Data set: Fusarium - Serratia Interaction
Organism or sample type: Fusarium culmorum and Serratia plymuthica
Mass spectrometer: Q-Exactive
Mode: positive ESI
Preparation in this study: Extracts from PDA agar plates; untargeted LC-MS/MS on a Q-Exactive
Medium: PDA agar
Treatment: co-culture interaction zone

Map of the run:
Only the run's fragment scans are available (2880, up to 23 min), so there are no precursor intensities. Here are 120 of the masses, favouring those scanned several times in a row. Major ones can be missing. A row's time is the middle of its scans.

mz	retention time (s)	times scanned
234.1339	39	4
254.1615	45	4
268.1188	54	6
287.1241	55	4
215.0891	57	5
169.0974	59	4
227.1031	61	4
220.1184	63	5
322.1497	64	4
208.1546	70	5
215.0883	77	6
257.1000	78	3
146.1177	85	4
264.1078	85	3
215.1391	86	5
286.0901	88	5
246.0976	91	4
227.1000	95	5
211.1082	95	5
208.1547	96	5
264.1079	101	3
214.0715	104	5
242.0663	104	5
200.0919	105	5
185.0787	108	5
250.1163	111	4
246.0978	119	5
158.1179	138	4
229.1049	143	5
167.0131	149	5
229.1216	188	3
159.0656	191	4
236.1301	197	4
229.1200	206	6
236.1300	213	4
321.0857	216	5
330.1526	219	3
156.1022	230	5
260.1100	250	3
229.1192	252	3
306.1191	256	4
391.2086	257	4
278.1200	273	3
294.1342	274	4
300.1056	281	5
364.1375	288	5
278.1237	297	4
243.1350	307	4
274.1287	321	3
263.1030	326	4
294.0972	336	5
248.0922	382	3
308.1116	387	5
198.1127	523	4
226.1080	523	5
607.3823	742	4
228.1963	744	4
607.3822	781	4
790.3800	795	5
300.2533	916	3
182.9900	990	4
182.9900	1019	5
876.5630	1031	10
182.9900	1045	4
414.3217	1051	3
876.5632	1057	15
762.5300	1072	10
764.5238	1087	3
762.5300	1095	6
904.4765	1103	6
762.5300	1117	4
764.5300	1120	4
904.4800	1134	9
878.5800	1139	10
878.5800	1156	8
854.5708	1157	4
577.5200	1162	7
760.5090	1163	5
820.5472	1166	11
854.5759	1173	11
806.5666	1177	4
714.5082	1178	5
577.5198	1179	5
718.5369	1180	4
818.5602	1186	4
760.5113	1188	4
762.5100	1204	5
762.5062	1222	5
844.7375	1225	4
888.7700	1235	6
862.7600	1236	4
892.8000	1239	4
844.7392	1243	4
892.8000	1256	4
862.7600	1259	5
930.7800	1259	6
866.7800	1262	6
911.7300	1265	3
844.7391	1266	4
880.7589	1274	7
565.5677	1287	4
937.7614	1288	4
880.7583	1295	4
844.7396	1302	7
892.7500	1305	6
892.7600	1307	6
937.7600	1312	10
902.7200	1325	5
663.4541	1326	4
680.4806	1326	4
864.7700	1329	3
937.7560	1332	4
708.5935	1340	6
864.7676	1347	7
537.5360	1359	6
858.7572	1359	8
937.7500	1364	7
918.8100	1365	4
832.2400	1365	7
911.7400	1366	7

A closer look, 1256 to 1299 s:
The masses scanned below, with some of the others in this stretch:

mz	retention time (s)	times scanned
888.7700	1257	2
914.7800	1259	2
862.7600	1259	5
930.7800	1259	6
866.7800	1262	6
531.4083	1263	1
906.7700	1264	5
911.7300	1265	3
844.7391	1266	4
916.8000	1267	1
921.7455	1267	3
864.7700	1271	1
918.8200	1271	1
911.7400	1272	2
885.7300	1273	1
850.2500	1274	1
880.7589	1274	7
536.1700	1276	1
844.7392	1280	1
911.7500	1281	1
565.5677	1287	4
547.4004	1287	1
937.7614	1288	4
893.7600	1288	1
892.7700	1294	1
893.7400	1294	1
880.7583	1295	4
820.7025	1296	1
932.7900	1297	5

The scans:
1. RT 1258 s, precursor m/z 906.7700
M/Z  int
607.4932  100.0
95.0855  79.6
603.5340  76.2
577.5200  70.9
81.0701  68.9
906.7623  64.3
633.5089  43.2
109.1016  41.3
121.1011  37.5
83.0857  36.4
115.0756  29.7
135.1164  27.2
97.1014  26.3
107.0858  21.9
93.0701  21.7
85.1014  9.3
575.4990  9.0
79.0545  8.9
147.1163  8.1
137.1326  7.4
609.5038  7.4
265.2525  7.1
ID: Low-mass fragments fit 137.1326 C10H17+, 121.1011 C9H13+, 109.1016 C8H13+, 107.0858 C8H11+, 97.1014 C7H13+, 95.0855 C7H11+, 93.0701 C7H9+, 85.1014 C6H13+, 83.0857 C6H11+, 81.0701 C6H9+, 79.0545 C6H7+. Formula: undetermined. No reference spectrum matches.

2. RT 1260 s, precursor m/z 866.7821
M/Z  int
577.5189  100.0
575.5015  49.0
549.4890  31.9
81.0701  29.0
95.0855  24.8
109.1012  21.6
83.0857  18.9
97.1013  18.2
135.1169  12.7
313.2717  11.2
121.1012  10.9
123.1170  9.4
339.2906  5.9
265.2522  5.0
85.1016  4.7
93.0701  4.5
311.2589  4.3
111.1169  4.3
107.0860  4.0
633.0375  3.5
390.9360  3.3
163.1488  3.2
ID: Best ion formula, uncertain: C53H104NO7+. This ion alone may not settle the call. Confidence 0.85.
Peak assignments: 577.5189: C37H69O4+; 549.4890: C35H65O4+; 339.2906: C21H39O3+; 313.2717: C19H37O3+; 311.2589: C19H35O3+; 265.2522: C18H33O+; 135.1169: C10H15+; 123.1170: C9H15+; 121.1012: C9H13+; 111.1169: C8H15+; 109.1012: C8H13+; 107.0860: C8H11+; 97.1013: C7H13+; 95.0855: C7H11+; 93.0701: C7H9+; 85.1016: C6H13+; 83.0857: C6H11+; 81.0701: C6H9+

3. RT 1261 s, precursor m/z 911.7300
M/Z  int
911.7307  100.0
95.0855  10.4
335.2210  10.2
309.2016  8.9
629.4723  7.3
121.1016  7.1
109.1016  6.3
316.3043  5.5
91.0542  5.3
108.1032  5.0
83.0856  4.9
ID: C52H99N2O10+; most likely C52H95NO10 as [M+NH4]+. No structure assigned. Confidence 0.74.
Ranked candidates for C52H95NO10 [M+NH4]+: 0.27 CCCCCCCC=CCCCCCCCC(=O)OCCCCCC=CCCCCCCCC(=O)NC(COC1OC(CO)C(O)C(O)C1O)C(O)C=CCCCCCCCCC; 0.06 CCCCCCCCC=CCCCCCCCC(=O)OCCCCC=CCCCCCCCC(=O)NC(COC1OC(CO)C(O)C(O)C1O)C(O)C=CCCCCCCCCC; 0.04 CCCCCCCCCC=CC(O)C(COC1OC(CO)C(O)C(O)C1O)NC(=O)CCCCCCCCC=CC=CCCCCCOC(=O)CCCCCCCCCCCCC; 0.03 CCCCC=CCCCCCCC(O)C(=O)NC(COC1OC(CO)C(O)C(O)C1OC(=O)CCCCCC=CCCCCCCCC)C(O)C=CCCCCCCCCCCC; 0.60 other
Peak assignments: 911.7307: precursor; 629.4723: C34H65N2O8+; 335.2210: C20H31O4+; 309.2016: C13H29N2O6+; 121.1016: C9H13+; 109.1016: C8H13+; 95.0855: C7H11+; 91.0542: C7H7+; 83.0856: C6H11+

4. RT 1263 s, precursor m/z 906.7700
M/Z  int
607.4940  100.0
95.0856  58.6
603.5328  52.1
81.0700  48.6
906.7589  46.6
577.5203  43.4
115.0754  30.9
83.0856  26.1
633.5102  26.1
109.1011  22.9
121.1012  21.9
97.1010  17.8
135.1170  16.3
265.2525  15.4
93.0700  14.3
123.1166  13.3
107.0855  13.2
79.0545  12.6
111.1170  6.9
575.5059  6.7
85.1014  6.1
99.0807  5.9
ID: Best ion formula, uncertain: C55H104NO8+.
Peak assignments: 633.5102: C39H69O6+; 607.4940: C37H67O6+; 603.5328: C39H71O4+; 577.5203: C37H69O4+; 575.5059: C37H67O4+; 265.2525: C18H33O+; 135.1170: C10H15+; 123.1166: C9H15+; 121.1012: C9H13+; 115.0754: C6H11O2+; 111.1170: C8H15+; 109.1011: C8H13+; 107.0855: C8H11+; 99.0807: C6H11O+; 97.1010: C7H13+; 95.0856: C7H11+; 93.0700: C7H9+; 85.1014: C6H13+; 83.0856: C6H11+; 81.0700: C6H9+; 79.0545: C6H7+

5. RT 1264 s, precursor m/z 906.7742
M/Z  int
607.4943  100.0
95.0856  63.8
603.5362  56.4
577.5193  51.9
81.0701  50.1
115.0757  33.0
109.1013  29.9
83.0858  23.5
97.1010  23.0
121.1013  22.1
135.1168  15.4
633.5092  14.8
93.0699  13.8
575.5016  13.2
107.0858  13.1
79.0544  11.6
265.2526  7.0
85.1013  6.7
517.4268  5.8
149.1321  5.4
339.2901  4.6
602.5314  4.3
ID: Best ion formula, uncertain: C55H104NO8+.
Peak assignments: 633.5092: C39H69O6+; 607.4943: C37H67O6+; 603.5362: C39H71O4+; 577.5193: C37H69O4+; 575.5016: C37H67O4+; 517.4268: C33H57O4+; 339.2901: C21H39O3+; 265.2526: C18H33O+; 149.1321: C11H17+; 135.1168: C10H15+; 121.1013: C9H13+; 115.0757: C6H11O2+; 109.1013: C8H13+; 107.0858: C8H11+; 97.1010: C7H13+; 95.0856: C7H11+; 93.0699: C7H9+; 85.1013: C6H13+; 83.0858: C6H11+; 81.0701: C6H9+; 79.0544: C6H7+

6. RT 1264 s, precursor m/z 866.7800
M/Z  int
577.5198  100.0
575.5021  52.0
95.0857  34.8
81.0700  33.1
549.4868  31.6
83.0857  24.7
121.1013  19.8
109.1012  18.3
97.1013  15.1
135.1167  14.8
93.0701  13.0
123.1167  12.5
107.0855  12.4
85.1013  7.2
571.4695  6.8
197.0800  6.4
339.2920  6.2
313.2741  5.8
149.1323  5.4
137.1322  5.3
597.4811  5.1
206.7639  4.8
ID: Best ion formula, uncertain: C53H104NO7+.
Peak assignments: 577.5198: C37H69O4+; 549.4868: C35H65O4+; 313.2741: C19H37O3+; 197.0800: C10H13O4+; 149.1323: C11H17+; 137.1322: C10H17+; 135.1167: C10H15+; 123.1167: C9H15+; 121.1013: C9H13+; 109.1012: C8H13+; 107.0855: C8H11+; 97.1013: C7H13+; 95.0857: C7H11+; 93.0701: C7H9+; 85.1013: C6H13+; 83.0857: C6H11+; 81.0700: C6H9+

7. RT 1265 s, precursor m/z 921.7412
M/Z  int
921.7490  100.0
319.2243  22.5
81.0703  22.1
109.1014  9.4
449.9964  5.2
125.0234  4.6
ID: Best ion formula, uncertain: C57H100NaO7+.

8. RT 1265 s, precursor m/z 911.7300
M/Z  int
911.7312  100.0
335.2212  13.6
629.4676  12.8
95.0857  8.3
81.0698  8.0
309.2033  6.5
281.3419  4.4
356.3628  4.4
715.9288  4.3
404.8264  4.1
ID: Best ion formula, uncertain: C52H99N2O10+. Confidence 0.58.
Peak assignments: 911.7312: precursor; 629.4676: C35H65O9+; 335.2212: C20H31O4+; 309.2033: C13H29N2O6+; 95.0857: C7H11+; 81.0698: C6H9+

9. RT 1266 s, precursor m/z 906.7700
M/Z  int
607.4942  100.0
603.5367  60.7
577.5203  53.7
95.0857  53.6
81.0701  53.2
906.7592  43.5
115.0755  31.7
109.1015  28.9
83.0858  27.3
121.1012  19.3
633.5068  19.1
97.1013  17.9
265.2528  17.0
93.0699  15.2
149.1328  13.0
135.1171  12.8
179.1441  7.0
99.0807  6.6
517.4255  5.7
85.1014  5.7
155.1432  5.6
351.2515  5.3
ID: Best ion formula, uncertain: C55H104NO8+.
Peak assignments: 633.5068: C39H69O6+; 607.4942: C37H67O6+; 603.5367: C39H71O4+; 577.5203: C37H69O4+; 517.4255: C33H57O4+; 351.2515: C21H35O4+; 265.2528: C18H33O+; 179.1441: C12H19O+; 155.1432: C10H19O+; 149.1328: C11H17+; 135.1171: C10H15+; 121.1012: C9H13+; 115.0755: C6H11O2+; 109.1015: C8H13+; 99.0807: C6H11O+; 97.1013: C7H13+; 95.0857: C7H11+; 93.0699: C7H9+; 85.1014: C6H13+; 83.0858: C6H11+; 81.0701: C6H9+

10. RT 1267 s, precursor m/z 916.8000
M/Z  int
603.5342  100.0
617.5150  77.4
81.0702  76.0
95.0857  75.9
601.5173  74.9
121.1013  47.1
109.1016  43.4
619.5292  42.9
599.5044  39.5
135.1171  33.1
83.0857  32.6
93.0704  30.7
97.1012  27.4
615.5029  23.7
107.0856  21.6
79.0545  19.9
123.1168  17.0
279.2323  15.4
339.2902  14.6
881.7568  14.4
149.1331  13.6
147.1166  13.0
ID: Best ion formula, uncertain: C57H106NO7+.
Peak assignments: 881.7568: C57H101O6+; 619.5292: C39H71O5+; 617.5150: C39H69O5+; 615.5029: C39H67O5+; 603.5342: C39H71O4+; 601.5173: C39H69O4+; 599.5044: C39H67O4+; 339.2902: C21H39O3+; 279.2323: C18H31O2+; 149.1331: C11H17+; 147.1166: C11H15+; 135.1171: C10H15+; 123.1168: C9H15+; 121.1013: C9H13+; 109.1016: C8H13+; 107.0856: C8H11+; 97.1012: C7H13+; 95.0857: C7H11+; 93.0704: C7H9+; 83.0857: C6H11+; 81.0702: C6H9+; 79.0545: C6H7+

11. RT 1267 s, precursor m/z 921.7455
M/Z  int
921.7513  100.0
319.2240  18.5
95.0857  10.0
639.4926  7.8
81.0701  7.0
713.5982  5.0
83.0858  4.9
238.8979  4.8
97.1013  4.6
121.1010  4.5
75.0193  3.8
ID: Best ion formula, uncertain: C57H102NaO7+.
Peak assignments: 921.7513: precursor; 639.4926: C39H68NaO5+; 319.2240: C18H32NaO3+; 121.1010: C9H13+; 97.1013: C7H13+; 95.0857: C7H11+; 83.0858: C6H11+; 81.0701: C6H9+

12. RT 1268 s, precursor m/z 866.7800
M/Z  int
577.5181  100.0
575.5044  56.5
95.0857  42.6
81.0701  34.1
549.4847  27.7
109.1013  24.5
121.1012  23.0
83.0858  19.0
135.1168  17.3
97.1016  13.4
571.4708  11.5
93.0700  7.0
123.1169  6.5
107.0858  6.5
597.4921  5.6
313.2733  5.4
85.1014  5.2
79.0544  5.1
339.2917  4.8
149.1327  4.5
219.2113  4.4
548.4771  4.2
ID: Best ion formula, uncertain: C53H104NO7+.
Peak assignments: 577.5181: C37H69O4+; 549.4847: C35H65O4+; 339.2917: C21H39O3+; 313.2733: C19H37O3+; 219.2113: C16H27+; 149.1327: C11H17+; 135.1168: C10H15+; 123.1169: C9H15+; 121.1012: C9H13+; 109.1013: C8H13+; 107.0858: C8H11+; 97.1016: C7H13+; 95.0857: C7H11+; 93.0700: C7H9+; 85.1014: C6H13+; 83.0858: C6H11+; 81.0701: C6H9+; 79.0544: C6H7+

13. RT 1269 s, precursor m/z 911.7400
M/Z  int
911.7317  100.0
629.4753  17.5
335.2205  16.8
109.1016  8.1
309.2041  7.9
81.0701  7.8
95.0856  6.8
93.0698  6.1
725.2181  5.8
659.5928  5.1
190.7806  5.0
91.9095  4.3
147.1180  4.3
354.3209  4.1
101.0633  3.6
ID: Low-mass fragments fit 147.1180 C11H15+, 109.1016 C8H13+, 95.0856 C7H11+, 93.0698 C7H9+, 81.0701 C6H9+. Formula: undetermined. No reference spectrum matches.

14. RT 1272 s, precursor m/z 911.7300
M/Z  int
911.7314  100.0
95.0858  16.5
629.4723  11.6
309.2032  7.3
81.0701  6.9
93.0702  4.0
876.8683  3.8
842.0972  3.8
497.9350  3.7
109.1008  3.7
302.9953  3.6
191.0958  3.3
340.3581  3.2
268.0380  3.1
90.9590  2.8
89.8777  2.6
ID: Best ion formula, uncertain: C52H99N2O10+. Confidence 0.65.
Ranked candidates for C52H95NO10 [M+NH4]+: 0.25 CCCCCCCC=CCCC=CC(O)C(COC1OC(CO)C(O)C(O)C1O)NC(=O)CCCCCC=CCCCCCCCCOC(=O)CCCCCCCCCCCCC; 0.08 CCCCCCCC=CCCCCCCCC(=O)OCCCCCC=CCCCCCCCC(=O)NC(COC1OC(CO)C(O)C(O)C1O)C(O)C=CCCCCCCCCC; 0.06 CCCCCCCCC=CCCCCCCCC(=O)OCCCCC=CCCCCCCCC(=O)NC(COC1OC(CO)C(O)C(O)C1O)C(O)C=CCCCCCCCCC; 0.04 CCCCC=CCCCCCCC(O)C(=O)NC(COC1OC(CO)C(O)C(O)C1OC(=O)CCCCCC=CCCCCCCCC)C(O)C=CCCCCCCCCCCC; 0.04 CCCCCCCCC=CCCC=CC(O)C(COC1OC(CO)C(O)C(O)C1O)NC(=O)CCCCCCCC=CCCCCCOC(=O)CCCCCCCCCCCCC; 0.53 other
Peak assignments: 911.7314: precursor; 629.4723: C34H65N2O8+; 340.3581: C22H46NO+; 309.2032: C13H29N2O6+; 109.1008: C8H13+; 95.0858: C7H11+; 93.0702: C7H9+; 81.0701: C6H9+

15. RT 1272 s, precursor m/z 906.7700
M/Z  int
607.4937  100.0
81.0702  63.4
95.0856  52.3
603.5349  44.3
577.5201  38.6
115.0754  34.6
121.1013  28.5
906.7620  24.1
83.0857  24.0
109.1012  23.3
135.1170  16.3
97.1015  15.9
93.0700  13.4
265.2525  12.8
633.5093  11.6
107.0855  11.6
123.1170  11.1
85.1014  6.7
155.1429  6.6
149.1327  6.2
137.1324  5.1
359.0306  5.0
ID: Best ion formula, uncertain: C55H104NO8+.
Peak assignments: 633.5093: C39H69O6+; 607.4937: C37H67O6+; 603.5349: C39H71O4+; 577.5201: C37H69O4+; 265.2525: C18H33O+; 155.1429: C10H19O+; 149.1327: C11H17+; 137.1324: C10H17+; 135.1170: C10H15+; 123.1170: C9H15+; 121.1013: C9H13+; 115.0754: C6H11O2+; 109.1012: C8H13+; 107.0855: C8H11+; 97.1015: C7H13+; 95.0856: C7H11+; 93.0700: C7H9+; 85.1014: C6H13+; 83.0857: C6H11+; 81.0702: C6H9+

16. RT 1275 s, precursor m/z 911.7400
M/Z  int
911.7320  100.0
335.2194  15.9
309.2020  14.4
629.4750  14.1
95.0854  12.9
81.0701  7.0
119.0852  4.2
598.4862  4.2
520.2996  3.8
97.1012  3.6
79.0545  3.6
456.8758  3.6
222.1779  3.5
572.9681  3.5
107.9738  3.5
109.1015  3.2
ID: Low-mass fragments fit 119.0852 C9H11+, 109.1015 C8H13+, 97.1012 C7H13+, 95.0854 C7H11+, 81.0701 C6H9+, 79.0545 C6H7+. Formula: undetermined. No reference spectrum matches.

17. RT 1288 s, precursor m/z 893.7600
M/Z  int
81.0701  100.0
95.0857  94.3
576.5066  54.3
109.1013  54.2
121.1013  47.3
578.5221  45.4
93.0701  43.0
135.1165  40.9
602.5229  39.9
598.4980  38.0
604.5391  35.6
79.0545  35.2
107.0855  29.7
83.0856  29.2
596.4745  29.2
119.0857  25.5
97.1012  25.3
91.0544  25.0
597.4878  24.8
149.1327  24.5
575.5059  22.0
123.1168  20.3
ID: Best ion formula, uncertain: C58H101O6+.
Peak assignments: 604.5391: C39H72O4+•; 602.5229: C39H70O4+•; 598.4980: C39H66O4+•; 597.4878: C39H65O4+; 575.5059: C37H67O4+; 149.1327: C11H17+; 135.1165: C10H15+; 123.1168: C9H15+; 121.1013: C9H13+; 119.0857: C9H11+; 109.1013: C8H13+; 107.0855: C8H11+; 97.1012: C7H13+; 95.0857: C7H11+; 93.0701: C7H9+; 91.0544: C7H7+; 83.0856: C6H11+; 81.0701: C6H9+; 79.0545: C6H7+

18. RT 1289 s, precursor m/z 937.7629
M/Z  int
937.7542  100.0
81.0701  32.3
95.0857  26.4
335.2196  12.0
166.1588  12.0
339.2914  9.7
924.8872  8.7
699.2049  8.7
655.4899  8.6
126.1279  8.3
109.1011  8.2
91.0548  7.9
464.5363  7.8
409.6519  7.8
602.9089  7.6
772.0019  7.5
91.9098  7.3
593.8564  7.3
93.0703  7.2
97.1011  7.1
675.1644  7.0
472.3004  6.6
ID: Low-mass fragments fit 166.1588 C11H20N+, 126.1279 C8H16N+, 109.1011 C8H13+, 97.1011 C7H13+, 95.0857 C7H11+, 93.0703 C7H9+, 91.0548 C7H7+, 81.0701 C6H9+. Commonly read as 91.0548 (benzyl or tropylium), though other structures fit. Formula: undetermined. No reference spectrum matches.

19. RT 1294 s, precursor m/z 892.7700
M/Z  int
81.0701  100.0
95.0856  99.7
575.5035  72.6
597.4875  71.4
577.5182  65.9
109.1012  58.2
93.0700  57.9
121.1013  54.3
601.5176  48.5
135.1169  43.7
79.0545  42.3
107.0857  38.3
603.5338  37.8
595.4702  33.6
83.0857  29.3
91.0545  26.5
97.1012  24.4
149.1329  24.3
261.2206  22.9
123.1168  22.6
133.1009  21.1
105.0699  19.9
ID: Low-mass fragments fit 149.1329 C11H17+, 135.1169 C10H15+, 133.1009 C10H13+, 123.1168 C9H15+, 121.1013 C9H13+, 109.1012 C8H13+, 107.0857 C8H11+, 105.0699 C8H9+, 97.1012 C7H13+, 95.0856 C7H11+, 93.0700 C7H9+, 91.0545 C7H7+, 83.0857 C6H11+, 81.0701 C6H9+, 79.0545 C6H7+. Commonly read as 91.0545 (benzyl or tropylium), though other structures fit. Formula: undetermined. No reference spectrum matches.

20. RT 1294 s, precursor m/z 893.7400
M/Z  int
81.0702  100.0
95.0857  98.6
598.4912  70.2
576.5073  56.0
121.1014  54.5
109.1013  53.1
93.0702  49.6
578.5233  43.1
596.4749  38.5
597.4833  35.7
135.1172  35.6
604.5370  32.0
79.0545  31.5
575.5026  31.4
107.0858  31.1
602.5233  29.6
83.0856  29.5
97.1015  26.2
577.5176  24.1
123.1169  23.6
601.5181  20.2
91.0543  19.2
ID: Best ion formula, uncertain: C57H98NO6+.

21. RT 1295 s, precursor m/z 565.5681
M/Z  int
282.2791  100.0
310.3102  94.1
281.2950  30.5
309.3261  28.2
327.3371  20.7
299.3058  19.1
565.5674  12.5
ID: Tentatively N-[2-(hexadecanoylamino)ethyl]octadecanamide, CCCCCCCCCCCCCCCCCC(=O)NCCNC(=O)CCCCCCCCCCCCCCC or a related isomer (C36H72N2O2, [M+H]+). Confidence 0.52.
Ranked candidates for C36H72N2O2 [M+H]+: 0.43 N-[2-(hexadecanoylamino)ethyl]octadecanamide, CCCCCCCCCCCCCCCCCC(=O)NCCNC(=O)CCCCCCCCCCCCCCC; 0.57 other
Peak assignments: 565.5674: precursor; 327.3371: C20H43N2O+; 310.3102: C20H40NO+; 309.3261: C20H41N2+; 299.3058: C18H39N2O+; 282.2791: C18H36NO+; 281.2950: C18H37N2+

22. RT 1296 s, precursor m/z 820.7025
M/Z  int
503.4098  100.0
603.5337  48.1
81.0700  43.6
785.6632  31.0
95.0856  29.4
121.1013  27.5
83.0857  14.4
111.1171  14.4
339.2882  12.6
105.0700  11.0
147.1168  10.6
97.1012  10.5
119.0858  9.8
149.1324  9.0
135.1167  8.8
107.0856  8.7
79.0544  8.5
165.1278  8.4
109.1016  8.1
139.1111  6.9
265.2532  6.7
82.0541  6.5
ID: Mass differences fit H2O + NH3 to 785.6632. Low-mass fragments fit 149.1324 C11H17+, 147.1168 C11H15+, 135.1167 C10H15+, 121.1013 C9H13+, 119.0858 C9H11+, 111.1171 C8H15+, 109.1016 C8H13+, 107.0856 C8H11+, 105.0700 C8H9+, 97.1012 C7H13+, 95.0856 C7H11+, 83.0857 C6H11+, 81.0700 C6H9+, 79.0544 C6H7+. Formula: undetermined. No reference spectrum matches.

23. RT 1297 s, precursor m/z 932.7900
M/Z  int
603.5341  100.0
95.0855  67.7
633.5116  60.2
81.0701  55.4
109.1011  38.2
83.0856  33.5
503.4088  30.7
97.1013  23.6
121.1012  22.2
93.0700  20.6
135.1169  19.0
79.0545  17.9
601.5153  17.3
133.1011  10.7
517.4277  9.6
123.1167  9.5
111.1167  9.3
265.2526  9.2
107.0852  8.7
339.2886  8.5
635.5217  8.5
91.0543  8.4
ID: Best ion formula, uncertain: C57H106NO8+.
Peak assignments: 635.5217: C39H71O6+; 633.5116: C39H69O6+; 603.5341: C39H71O4+; 601.5153: C39H69O4+; 517.4277: C33H57O4+; 503.4088: C32H55O4+; 339.2886: C21H39O3+; 265.2526: C18H33O+; 135.1169: C10H15+; 133.1011: C10H13+; 123.1167: C9H15+; 121.1012: C9H13+; 111.1167: C8H15+; 109.1011: C8H13+; 107.0852: C8H11+; 97.1013: C7H13+; 95.0855: C7H11+; 93.0700: C7H9+; 91.0543: C7H7+; 83.0856: C6H11+; 81.0701: C6H9+; 79.0545: C6H7+

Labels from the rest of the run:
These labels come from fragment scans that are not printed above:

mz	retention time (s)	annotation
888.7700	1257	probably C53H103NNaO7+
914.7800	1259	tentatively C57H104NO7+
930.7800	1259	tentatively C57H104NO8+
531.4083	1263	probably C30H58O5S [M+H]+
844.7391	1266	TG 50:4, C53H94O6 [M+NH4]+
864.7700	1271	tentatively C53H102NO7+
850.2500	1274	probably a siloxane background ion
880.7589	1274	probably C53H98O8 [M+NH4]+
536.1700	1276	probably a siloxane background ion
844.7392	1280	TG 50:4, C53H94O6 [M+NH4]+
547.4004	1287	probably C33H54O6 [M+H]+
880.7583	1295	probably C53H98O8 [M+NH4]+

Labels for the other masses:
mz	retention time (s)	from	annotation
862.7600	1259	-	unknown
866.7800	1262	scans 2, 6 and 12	tentatively C53H104NO7+
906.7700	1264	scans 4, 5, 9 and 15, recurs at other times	tentatively C55H104NO8+ (perhaps background, or a peak's tail)
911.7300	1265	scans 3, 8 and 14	probably C52H95NO10 [M+NH4]+
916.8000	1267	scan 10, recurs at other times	tentatively C57H106NO7+ (perhaps background, or a peak's tail)
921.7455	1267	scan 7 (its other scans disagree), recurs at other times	perhaps an isotope peak of C57H100NaO7+ (perhaps background, or a peak's tail)
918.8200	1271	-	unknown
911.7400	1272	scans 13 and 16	unknown
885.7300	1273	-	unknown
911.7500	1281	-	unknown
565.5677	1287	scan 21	tentatively N-[2-(hexadecanoylamino)ethyl]octadecanamide or an isomer, C36H72N2O2 [M+H]+, usually a lab contaminant
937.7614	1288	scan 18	unknown
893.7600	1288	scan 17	tentatively C58H101O6+
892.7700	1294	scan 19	unknown
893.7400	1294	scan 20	perhaps an isotope peak of C57H98NO6+
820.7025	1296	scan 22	unknown
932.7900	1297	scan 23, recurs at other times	tentatively C57H106NO8+ (perhaps background, or a peak's tail)